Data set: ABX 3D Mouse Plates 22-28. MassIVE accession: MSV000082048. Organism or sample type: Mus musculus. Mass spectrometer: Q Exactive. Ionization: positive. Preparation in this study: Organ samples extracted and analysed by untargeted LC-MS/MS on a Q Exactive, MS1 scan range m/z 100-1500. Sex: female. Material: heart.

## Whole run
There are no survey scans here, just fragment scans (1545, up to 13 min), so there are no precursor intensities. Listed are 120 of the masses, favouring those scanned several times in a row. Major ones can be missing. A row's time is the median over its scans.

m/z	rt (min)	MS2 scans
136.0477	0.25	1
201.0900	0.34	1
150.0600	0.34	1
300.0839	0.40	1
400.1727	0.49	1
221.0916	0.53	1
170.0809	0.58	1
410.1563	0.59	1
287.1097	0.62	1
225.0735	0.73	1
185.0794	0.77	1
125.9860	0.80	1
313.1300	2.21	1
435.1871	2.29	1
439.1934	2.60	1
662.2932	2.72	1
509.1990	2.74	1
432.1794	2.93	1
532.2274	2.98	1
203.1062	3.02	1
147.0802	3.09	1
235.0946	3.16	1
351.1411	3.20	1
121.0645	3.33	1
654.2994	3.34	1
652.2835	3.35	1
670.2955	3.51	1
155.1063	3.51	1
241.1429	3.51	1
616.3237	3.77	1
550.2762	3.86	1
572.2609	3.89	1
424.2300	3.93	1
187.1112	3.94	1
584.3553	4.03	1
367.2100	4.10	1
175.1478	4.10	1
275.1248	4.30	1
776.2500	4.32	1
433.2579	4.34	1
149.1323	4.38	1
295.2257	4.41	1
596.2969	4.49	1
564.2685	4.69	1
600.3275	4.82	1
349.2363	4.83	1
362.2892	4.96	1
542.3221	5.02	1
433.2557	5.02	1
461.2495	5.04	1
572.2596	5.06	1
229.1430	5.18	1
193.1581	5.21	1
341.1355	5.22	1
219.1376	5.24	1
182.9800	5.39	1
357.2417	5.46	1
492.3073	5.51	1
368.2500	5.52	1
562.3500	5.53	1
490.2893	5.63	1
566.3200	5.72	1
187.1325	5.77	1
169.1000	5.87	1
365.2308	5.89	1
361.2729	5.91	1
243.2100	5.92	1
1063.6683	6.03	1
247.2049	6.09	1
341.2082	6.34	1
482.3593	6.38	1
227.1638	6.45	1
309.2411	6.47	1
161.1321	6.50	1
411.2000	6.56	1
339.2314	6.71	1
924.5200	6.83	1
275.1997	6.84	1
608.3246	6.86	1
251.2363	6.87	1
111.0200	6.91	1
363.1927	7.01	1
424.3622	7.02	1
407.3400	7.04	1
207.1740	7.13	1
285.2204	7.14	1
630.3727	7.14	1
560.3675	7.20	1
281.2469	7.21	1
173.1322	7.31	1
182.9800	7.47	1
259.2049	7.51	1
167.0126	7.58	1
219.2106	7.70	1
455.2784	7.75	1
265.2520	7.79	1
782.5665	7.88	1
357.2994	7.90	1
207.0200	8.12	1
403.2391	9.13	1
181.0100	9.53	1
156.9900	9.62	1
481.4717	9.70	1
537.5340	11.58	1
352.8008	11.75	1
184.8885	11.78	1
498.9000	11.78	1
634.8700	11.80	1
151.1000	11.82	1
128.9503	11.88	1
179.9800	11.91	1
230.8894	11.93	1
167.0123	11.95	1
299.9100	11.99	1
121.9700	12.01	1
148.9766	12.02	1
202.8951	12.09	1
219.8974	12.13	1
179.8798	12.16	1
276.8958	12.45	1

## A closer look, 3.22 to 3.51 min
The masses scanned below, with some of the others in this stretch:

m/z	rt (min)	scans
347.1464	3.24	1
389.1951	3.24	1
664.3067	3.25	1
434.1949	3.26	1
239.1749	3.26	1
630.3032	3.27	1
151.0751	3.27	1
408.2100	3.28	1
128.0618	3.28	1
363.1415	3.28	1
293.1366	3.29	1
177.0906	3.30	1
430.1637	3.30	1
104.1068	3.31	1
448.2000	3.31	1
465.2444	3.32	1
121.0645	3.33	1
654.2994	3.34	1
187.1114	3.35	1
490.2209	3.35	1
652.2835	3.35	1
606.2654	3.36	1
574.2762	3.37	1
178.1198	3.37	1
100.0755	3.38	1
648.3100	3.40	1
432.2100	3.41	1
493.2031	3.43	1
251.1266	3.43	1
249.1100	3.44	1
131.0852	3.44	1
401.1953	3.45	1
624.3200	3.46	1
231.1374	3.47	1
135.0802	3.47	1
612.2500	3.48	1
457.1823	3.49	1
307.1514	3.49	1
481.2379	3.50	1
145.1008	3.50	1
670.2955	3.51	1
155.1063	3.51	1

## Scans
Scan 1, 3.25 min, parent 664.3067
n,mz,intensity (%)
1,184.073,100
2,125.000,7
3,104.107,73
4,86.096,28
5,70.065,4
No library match. No confident formula. Small ions: 104.107 C5H14NO+, 86.096 C5H12N+.

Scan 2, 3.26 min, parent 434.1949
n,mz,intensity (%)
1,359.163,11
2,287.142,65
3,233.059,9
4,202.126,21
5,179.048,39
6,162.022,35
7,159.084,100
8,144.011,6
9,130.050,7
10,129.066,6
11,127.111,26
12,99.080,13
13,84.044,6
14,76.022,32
Ion C18H32N3O7S+, likely [M+H]+ of C18H31N3O7S; structure open. Likely class: Carboxylic acids and derivatives.
Peak formulas, by exact mass: m/z 359.163 C16H27N2O5S+ (C2H5NO2 lost); m/z 287.142 C13H23N2O3S+; m/z 202.126 C10H20NOS+; m/z 162.022 C5H8NO3S+; m/z 159.084 C8H15OS+; m/z 144.011 C5H6NO2S+; m/z 130.050 C5H8NO3+; m/z 129.066 C5H9N2O2+; m/z 127.111 C8H15O+; m/z 99.080 C6H11O+; m/z 84.044 C4H6NO+; m/z 76.022 C2H6NS+
Possible structures for C18H31N3O7S [M+H]+ (probability): CCCCCC(=O)CCSCC(NC(=O)CCC(N)C(=O)O)C(=O)NCC(=O)O (in silico) (0.21); not listed (0.79)

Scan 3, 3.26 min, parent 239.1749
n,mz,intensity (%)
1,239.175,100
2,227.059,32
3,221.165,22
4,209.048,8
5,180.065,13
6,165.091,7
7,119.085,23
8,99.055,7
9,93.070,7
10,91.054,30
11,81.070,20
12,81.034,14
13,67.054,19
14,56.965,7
Ion formula probably C13H23N2O2+.
Peak formulas, by exact mass: m/z 239.175 C13H23N2O2+ (precursor); m/z 221.165 C13H21N2O+ (H2O lost); m/z 165.091 C10H13O2+ (C3H10N2 lost); m/z 119.085 C9H11+; m/z 99.055 C4H7N2O+; m/z 93.070 C7H9+; m/z 91.054 C7H7+; m/z 81.070 C6H9+; m/z 81.034 C5H5O+; m/z 67.054 C5H7+

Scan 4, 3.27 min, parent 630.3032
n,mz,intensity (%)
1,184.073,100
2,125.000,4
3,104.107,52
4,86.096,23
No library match. Formula candidates: C30H49NO11P+ 0.56. If C30H49NO11P+: fragment formulas: 184.073 C5H15NO4P+, 125.000 C2H6O4P+, 104.107 C5H14NO+, 86.096 C5H12N+.

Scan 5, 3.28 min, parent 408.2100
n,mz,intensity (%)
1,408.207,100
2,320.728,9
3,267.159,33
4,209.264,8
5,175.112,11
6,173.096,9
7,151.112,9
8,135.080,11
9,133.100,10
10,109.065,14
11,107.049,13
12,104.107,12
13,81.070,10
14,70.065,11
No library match. Formula candidates: C18H31N3NaO6+ 0.12. Small ions: 151.112 C10H15O+, 109.065 C7H9O+, 107.049 C7H7O+, 104.107 C5H14NO+, 81.070 C6H9+, 70.065 C4H8N+.

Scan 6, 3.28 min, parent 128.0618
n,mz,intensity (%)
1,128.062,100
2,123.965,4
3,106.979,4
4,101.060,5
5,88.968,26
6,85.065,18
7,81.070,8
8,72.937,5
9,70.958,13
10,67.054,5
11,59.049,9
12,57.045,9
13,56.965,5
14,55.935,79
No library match. No confident formula.

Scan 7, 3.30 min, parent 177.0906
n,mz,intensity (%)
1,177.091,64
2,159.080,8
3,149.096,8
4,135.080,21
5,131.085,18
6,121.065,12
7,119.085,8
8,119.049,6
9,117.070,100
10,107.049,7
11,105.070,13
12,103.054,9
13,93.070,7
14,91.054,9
Ion formula C11H13O2+; adduct and structure open.
Peak formulas, by exact mass: m/z 177.091 C11H13O2+ (precursor); m/z 159.080 C11H11O+ (H2O lost); m/z 149.096 C10H13O+ (CO lost); m/z 135.080 C9H11O+ (C2H2O lost); m/z 131.085 C10H11+ (CH2O2 lost); m/z 121.065 C8H9O+ (C3H4O lost); m/z 119.085 C9H11+ (C2H2O2 lost); m/z 119.049 C8H7O+ (C3H6O lost); m/z 117.070 C9H9+ (C2H4O2 lost); m/z 107.049 C7H7O+ (C4H6O lost); m/z 105.070 C8H9+ (C3H4O2 lost); m/z 103.054 C8H7+ (C3H6O2 lost); m/z 93.070 C7H9+ (C4H4O2 lost); m/z 91.054 C7H7+ (C4H6O2 lost)

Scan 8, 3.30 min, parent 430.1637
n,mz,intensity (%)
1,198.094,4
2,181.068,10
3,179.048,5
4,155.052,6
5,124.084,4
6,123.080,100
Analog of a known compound (O=C(O)CNC(=O)C(CS)NC(=O)CCC(NCc1ccco1)C(=O)O); mass difference +42.0470, +C3H6. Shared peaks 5, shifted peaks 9. Ion C18H28N3O7S+, neutral C18H27N3O7S. Treat the relationship as a lead only.
Peak formulas, by exact mass: m/z 198.094 C10H16NOS+; m/z 181.068 C10H13OS+; m/z 155.052 C8H11OS+; m/z 123.080 C8H11O+

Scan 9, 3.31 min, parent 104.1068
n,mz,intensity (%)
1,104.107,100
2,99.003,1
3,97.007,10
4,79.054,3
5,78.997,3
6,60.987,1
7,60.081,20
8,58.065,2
[M]+ of C5H14NO: Choline, C[N+](C)(C)CCO. Likely class: Organonitrogen compounds.
Peak formulas, by exact mass: m/z 104.107 C5H14NO+ (precursor); m/z 60.081 C3H10N+ protonated trimethylamine; m/z 58.065 C3H8N+ dimethyliminium
Possible structures for C5H14NO [M]+ (probability): Choline, C[N+](C)(C)CCO (0.94); not listed (0.06)

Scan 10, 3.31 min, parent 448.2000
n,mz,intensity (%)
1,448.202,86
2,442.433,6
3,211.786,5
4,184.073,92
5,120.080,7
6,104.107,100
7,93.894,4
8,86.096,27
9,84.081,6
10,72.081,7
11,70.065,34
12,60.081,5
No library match. No confident formula. Small ions: 120.080 C8H10N+, 104.107 C5H14NO+, 86.096 C5H12N+, 84.081 C5H10N+, 72.081 C4H10N+, 70.065 C4H8N+, 60.081 C3H10N+.

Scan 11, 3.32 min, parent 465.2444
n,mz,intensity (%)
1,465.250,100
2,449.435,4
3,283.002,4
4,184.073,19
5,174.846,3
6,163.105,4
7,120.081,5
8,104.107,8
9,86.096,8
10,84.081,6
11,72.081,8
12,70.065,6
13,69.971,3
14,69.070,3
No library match. No confident formula. Small ions: 120.081 C8H10N+, 104.107 C5H14NO+, 86.096 C5H12N+, 84.081 C5H10N+, 72.081 C4H10N+, 70.065 C4H8N+, 69.070 C5H9+.

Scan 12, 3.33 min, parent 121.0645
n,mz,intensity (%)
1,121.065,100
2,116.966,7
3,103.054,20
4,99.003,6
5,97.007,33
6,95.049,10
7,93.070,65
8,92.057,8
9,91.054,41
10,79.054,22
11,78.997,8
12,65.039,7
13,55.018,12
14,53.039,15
Ion formula C8H9O+; adduct and structure open.
Peak formulas, by exact mass: m/z 121.065 C8H9O+ (precursor); m/z 103.054 C8H7+ (H2O lost); m/z 95.049 C6H7O+ (C2H2 lost); m/z 93.070 C7H9+ (CO lost); m/z 91.054 C7H7+ (CH2O lost); m/z 79.054 C6H7+ (C2H2O lost); m/z 65.039 C5H5+ (C3H4O lost); m/z 55.018 C3H3O+ (C5H6 lost); m/z 53.039 C4H5+ (C4H4O lost)

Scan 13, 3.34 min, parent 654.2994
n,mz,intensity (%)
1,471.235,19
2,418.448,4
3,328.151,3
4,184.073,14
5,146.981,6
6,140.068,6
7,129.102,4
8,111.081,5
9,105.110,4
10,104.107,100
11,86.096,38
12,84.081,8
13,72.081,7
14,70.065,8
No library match. No confident formula. Small ions: 104.107 C5H14NO+, 86.096 C5H12N+, 84.081 C5H10N+, 72.081 C4H10N+, 70.065 C4H8N+.

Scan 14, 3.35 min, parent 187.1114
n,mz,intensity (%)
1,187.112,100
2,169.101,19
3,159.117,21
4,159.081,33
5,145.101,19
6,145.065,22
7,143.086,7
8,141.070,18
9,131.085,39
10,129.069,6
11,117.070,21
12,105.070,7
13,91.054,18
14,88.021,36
Ion formula C13H15O+; adduct and structure open.
Peak formulas, by exact mass: m/z 187.112 C13H15O+ (precursor); m/z 169.101 C13H13+ (H2O lost); m/z 159.117 C12H15+ (CO lost); m/z 159.081 C11H11O+ (C2H4 lost); m/z 145.101 C11H13+ (C2H2O lost); m/z 145.065 C10H9O+ (C3H6 lost); m/z 143.086 C11H11+ (C2H4O lost); m/z 141.070 C11H9+ (C2H6O lost); m/z 131.085 C10H11+ (C3H4O lost); m/z 129.069 C10H9+ (C3H6O lost); m/z 117.070 C9H9+ (C4H6O lost); m/z 105.070 C8H9+ (C5H6O lost); m/z 91.054 C7H7+ (C6H8O lost)

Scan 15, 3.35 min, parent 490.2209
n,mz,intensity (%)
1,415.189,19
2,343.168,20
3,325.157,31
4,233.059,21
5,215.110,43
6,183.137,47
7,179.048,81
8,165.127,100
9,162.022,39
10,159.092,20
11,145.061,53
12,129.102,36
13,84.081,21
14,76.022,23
Ion C21H36N3O8S+, likely [M+H]+ of C21H35N3O8S; structure open. Likely class: Carboxylic acids and derivatives.
Peak formulas, by exact mass: m/z 415.189 C19H31N2O6S+ (C2H5NO2 lost); m/z 343.168 C16H27N2O4S+; m/z 325.157 C16H25N2O3S+; m/z 215.110 C11H19O2S+; m/z 183.137 C11H19O2+; m/z 165.127 C11H17O+; m/z 162.022 C5H8NO3S+; m/z 159.092 C10H11N2+; m/z 145.061 C5H9N2O3+; m/z 129.102 C6H13N2O+; m/z 84.081 C5H10N+; m/z 76.022 C2H6NS+

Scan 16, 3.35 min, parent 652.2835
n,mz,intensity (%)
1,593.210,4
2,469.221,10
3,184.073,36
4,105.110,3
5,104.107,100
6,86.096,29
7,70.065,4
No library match. No confident formula. Small ions: 104.107 C5H14NO+, 86.096 C5H12N+.

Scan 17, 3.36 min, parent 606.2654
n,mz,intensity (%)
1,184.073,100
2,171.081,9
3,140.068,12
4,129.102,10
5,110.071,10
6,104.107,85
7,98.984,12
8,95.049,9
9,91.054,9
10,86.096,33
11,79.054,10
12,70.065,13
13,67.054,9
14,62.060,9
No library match. No confident formula. Small ions: 129.102 C6H13N2O+, 110.071 C5H8N3+, 104.107 C5H14NO+, 95.049 C6H7O+, 91.054 C7H7+, 86.096 C5H12N+, 79.054 C6H7+, 70.065 C4H8N+, 67.054 C5H7+, 62.060 C2H8NO+.

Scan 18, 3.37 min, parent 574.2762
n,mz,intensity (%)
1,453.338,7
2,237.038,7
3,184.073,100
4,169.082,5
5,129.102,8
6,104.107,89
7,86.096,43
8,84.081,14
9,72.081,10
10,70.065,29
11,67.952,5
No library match. No confident formula. Small ions: 129.102 C6H13N2O+, 104.107 C5H14NO+, 86.096 C5H12N+, 84.081 C5H10N+, 72.081 C4H10N+, 70.065 C4H8N+.

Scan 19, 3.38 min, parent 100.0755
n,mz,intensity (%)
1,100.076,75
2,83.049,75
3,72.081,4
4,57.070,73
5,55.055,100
Ion formula C5H10NO+; adduct and structure open.
Peak formulas, by exact mass: m/z 100.076 C5H10NO+ (precursor); m/z 83.049 C5H7O+ (NH3 lost); m/z 72.081 C4H10N+ (CO lost); m/z 57.070 C4H9+ (HNCO lost); m/z 55.055 C4H7+ (CH3NO lost)

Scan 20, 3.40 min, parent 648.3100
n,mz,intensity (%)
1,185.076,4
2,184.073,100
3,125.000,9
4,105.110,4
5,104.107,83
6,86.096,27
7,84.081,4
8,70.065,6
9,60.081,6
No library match. No confident formula. Small ions: 104.107 C5H14NO+, 86.096 C5H12N+, 70.065 C4H8N+, 60.081 C3H10N+.

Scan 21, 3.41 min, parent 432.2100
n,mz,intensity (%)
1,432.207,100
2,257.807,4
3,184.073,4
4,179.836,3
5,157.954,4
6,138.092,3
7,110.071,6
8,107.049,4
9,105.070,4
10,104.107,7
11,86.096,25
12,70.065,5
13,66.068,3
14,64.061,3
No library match. No confident formula. Small ions: 110.071 C5H8N3+, 107.049 C7H7O+, 105.070 C8H9+, 104.107 C5H14NO+, 86.096 C5H12N+, 70.065 C4H8N+.

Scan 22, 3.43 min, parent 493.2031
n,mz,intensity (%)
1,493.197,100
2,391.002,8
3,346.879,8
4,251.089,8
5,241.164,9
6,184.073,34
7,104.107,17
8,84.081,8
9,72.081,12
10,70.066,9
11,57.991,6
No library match. No confident formula. Small ions: 104.107 C5H14NO+, 84.081 C5H10N+, 72.081 C4H10N+, 70.066 C4H8N+.

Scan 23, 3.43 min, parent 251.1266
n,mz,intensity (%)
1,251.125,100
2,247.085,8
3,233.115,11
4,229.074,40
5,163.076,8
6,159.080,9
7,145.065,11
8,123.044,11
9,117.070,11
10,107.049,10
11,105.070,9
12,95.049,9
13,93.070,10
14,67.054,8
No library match. No confident formula. Neutral losses: C6H10O4 to 105.070. Small ions: 123.044 C7H7O2+, 117.070 C9H9+, 107.049 C7H7O+, 105.070 C8H9+, 95.049 C6H7O+, 93.070 C7H9+, 67.054 C5H7+.

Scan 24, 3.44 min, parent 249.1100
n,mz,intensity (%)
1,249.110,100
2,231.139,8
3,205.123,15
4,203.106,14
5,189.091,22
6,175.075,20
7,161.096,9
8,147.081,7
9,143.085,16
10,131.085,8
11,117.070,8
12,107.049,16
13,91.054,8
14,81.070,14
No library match. No confident formula. Small ions: 131.085 C10H11+, 107.049 C7H7O+, 91.054 C7H7+, 81.070 C6H9+.

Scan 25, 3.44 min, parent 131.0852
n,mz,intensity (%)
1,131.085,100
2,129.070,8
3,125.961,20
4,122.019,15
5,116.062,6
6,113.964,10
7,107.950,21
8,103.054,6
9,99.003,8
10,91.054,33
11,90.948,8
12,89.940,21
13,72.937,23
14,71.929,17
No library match. No confident formula. Neutral losses: C2H4 to 103.054. Small ions: 129.070 C10H9+, 103.054 C8H7+, 91.054 C7H7+.

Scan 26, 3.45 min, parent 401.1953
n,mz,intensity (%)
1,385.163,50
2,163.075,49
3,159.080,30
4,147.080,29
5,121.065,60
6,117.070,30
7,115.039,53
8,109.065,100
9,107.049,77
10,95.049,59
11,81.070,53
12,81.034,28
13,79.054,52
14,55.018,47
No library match. No confident formula. Small ions: 121.065 C8H9O+, 117.070 C9H9+, 115.039 C5H7O3+, 109.065 C7H9O+, 107.049 C7H7O+, 95.049 C6H7O+, 81.070 C6H9+, 81.034 C5H5O+, 79.054 C6H7+, 55.018 C3H3O+.

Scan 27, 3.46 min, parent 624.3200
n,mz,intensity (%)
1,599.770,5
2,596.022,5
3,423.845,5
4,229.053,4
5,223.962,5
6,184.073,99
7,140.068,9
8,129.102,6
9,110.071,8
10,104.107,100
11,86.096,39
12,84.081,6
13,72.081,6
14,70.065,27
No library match. No confident formula. Small ions: 129.102 C6H13N2O+, 110.071 C5H8N3+, 104.107 C5H14NO+, 86.096 C5H12N+, 84.081 C5H10N+, 72.081 C4H10N+, 70.065 C4H8N+.

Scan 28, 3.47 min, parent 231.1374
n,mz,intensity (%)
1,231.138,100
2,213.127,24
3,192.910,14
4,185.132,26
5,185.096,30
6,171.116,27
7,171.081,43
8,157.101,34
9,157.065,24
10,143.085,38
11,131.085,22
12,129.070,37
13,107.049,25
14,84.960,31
Ion formula C15H19O2+; adduct and structure open.
Peak formulas, by exact mass: m/z 231.138 C15H19O2+ (precursor); m/z 213.127 C15H17O+ (H2O lost); m/z 185.132 C14H17+ (CH2O2 lost); m/z 185.096 C13H13O+ (C2H6O lost); m/z 171.116 C13H15+ (C2H4O2 lost); m/z 171.081 C12H11O+ (C3H8O lost); m/z 157.101 C12H13+ (C3H6O2 lost); m/z 157.065 C11H9O+ (C4H10O lost); m/z 143.085 C11H11+ (C4H8O2 lost); m/z 131.085 C10H11+; m/z 129.070 C10H9+; m/z 107.049 C7H7O+

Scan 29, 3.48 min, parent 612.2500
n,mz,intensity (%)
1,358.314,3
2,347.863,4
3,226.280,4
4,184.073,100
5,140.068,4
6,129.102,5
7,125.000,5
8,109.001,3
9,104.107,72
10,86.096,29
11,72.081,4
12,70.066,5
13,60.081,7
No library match. No confident formula. Small ions: 104.107 C5H14NO+, 86.096 C5H12N+, 60.081 C3H10N+.

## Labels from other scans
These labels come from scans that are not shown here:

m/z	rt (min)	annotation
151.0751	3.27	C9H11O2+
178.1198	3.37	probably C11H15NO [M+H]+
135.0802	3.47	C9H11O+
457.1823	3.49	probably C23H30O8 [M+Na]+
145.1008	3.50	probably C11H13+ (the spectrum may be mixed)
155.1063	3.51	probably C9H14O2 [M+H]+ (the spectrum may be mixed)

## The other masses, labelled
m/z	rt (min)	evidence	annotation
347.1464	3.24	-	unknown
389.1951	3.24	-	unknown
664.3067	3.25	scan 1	unknown
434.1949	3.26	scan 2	probably C18H31N3O7S [M+H]+
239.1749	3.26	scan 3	tentatively C13H23N2O2+
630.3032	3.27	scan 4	unknown
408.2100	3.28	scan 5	unknown
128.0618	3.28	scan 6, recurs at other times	unknown (perhaps background, or a peak's tail)
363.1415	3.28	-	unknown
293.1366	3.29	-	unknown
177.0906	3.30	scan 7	C11H13O2+
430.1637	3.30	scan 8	C18H28N3O7S+
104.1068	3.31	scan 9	Choline, C5H14NO [M]+
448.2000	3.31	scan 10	unknown
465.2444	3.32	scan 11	unknown
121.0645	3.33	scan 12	C8H9O+
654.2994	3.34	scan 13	unknown
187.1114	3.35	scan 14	C13H15O+
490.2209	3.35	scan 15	probably C21H35N3O8S [M+H]+
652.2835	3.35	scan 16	unknown
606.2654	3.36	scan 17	unknown
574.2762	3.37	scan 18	unknown
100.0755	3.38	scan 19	C5H10NO+
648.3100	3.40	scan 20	unknown
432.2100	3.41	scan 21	unknown
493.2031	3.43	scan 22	unknown
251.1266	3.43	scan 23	unknown
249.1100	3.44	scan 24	unknown
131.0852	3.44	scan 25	unknown
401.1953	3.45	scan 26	unknown
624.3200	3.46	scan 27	unknown
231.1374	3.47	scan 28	C15H19O2+
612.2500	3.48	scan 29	unknown
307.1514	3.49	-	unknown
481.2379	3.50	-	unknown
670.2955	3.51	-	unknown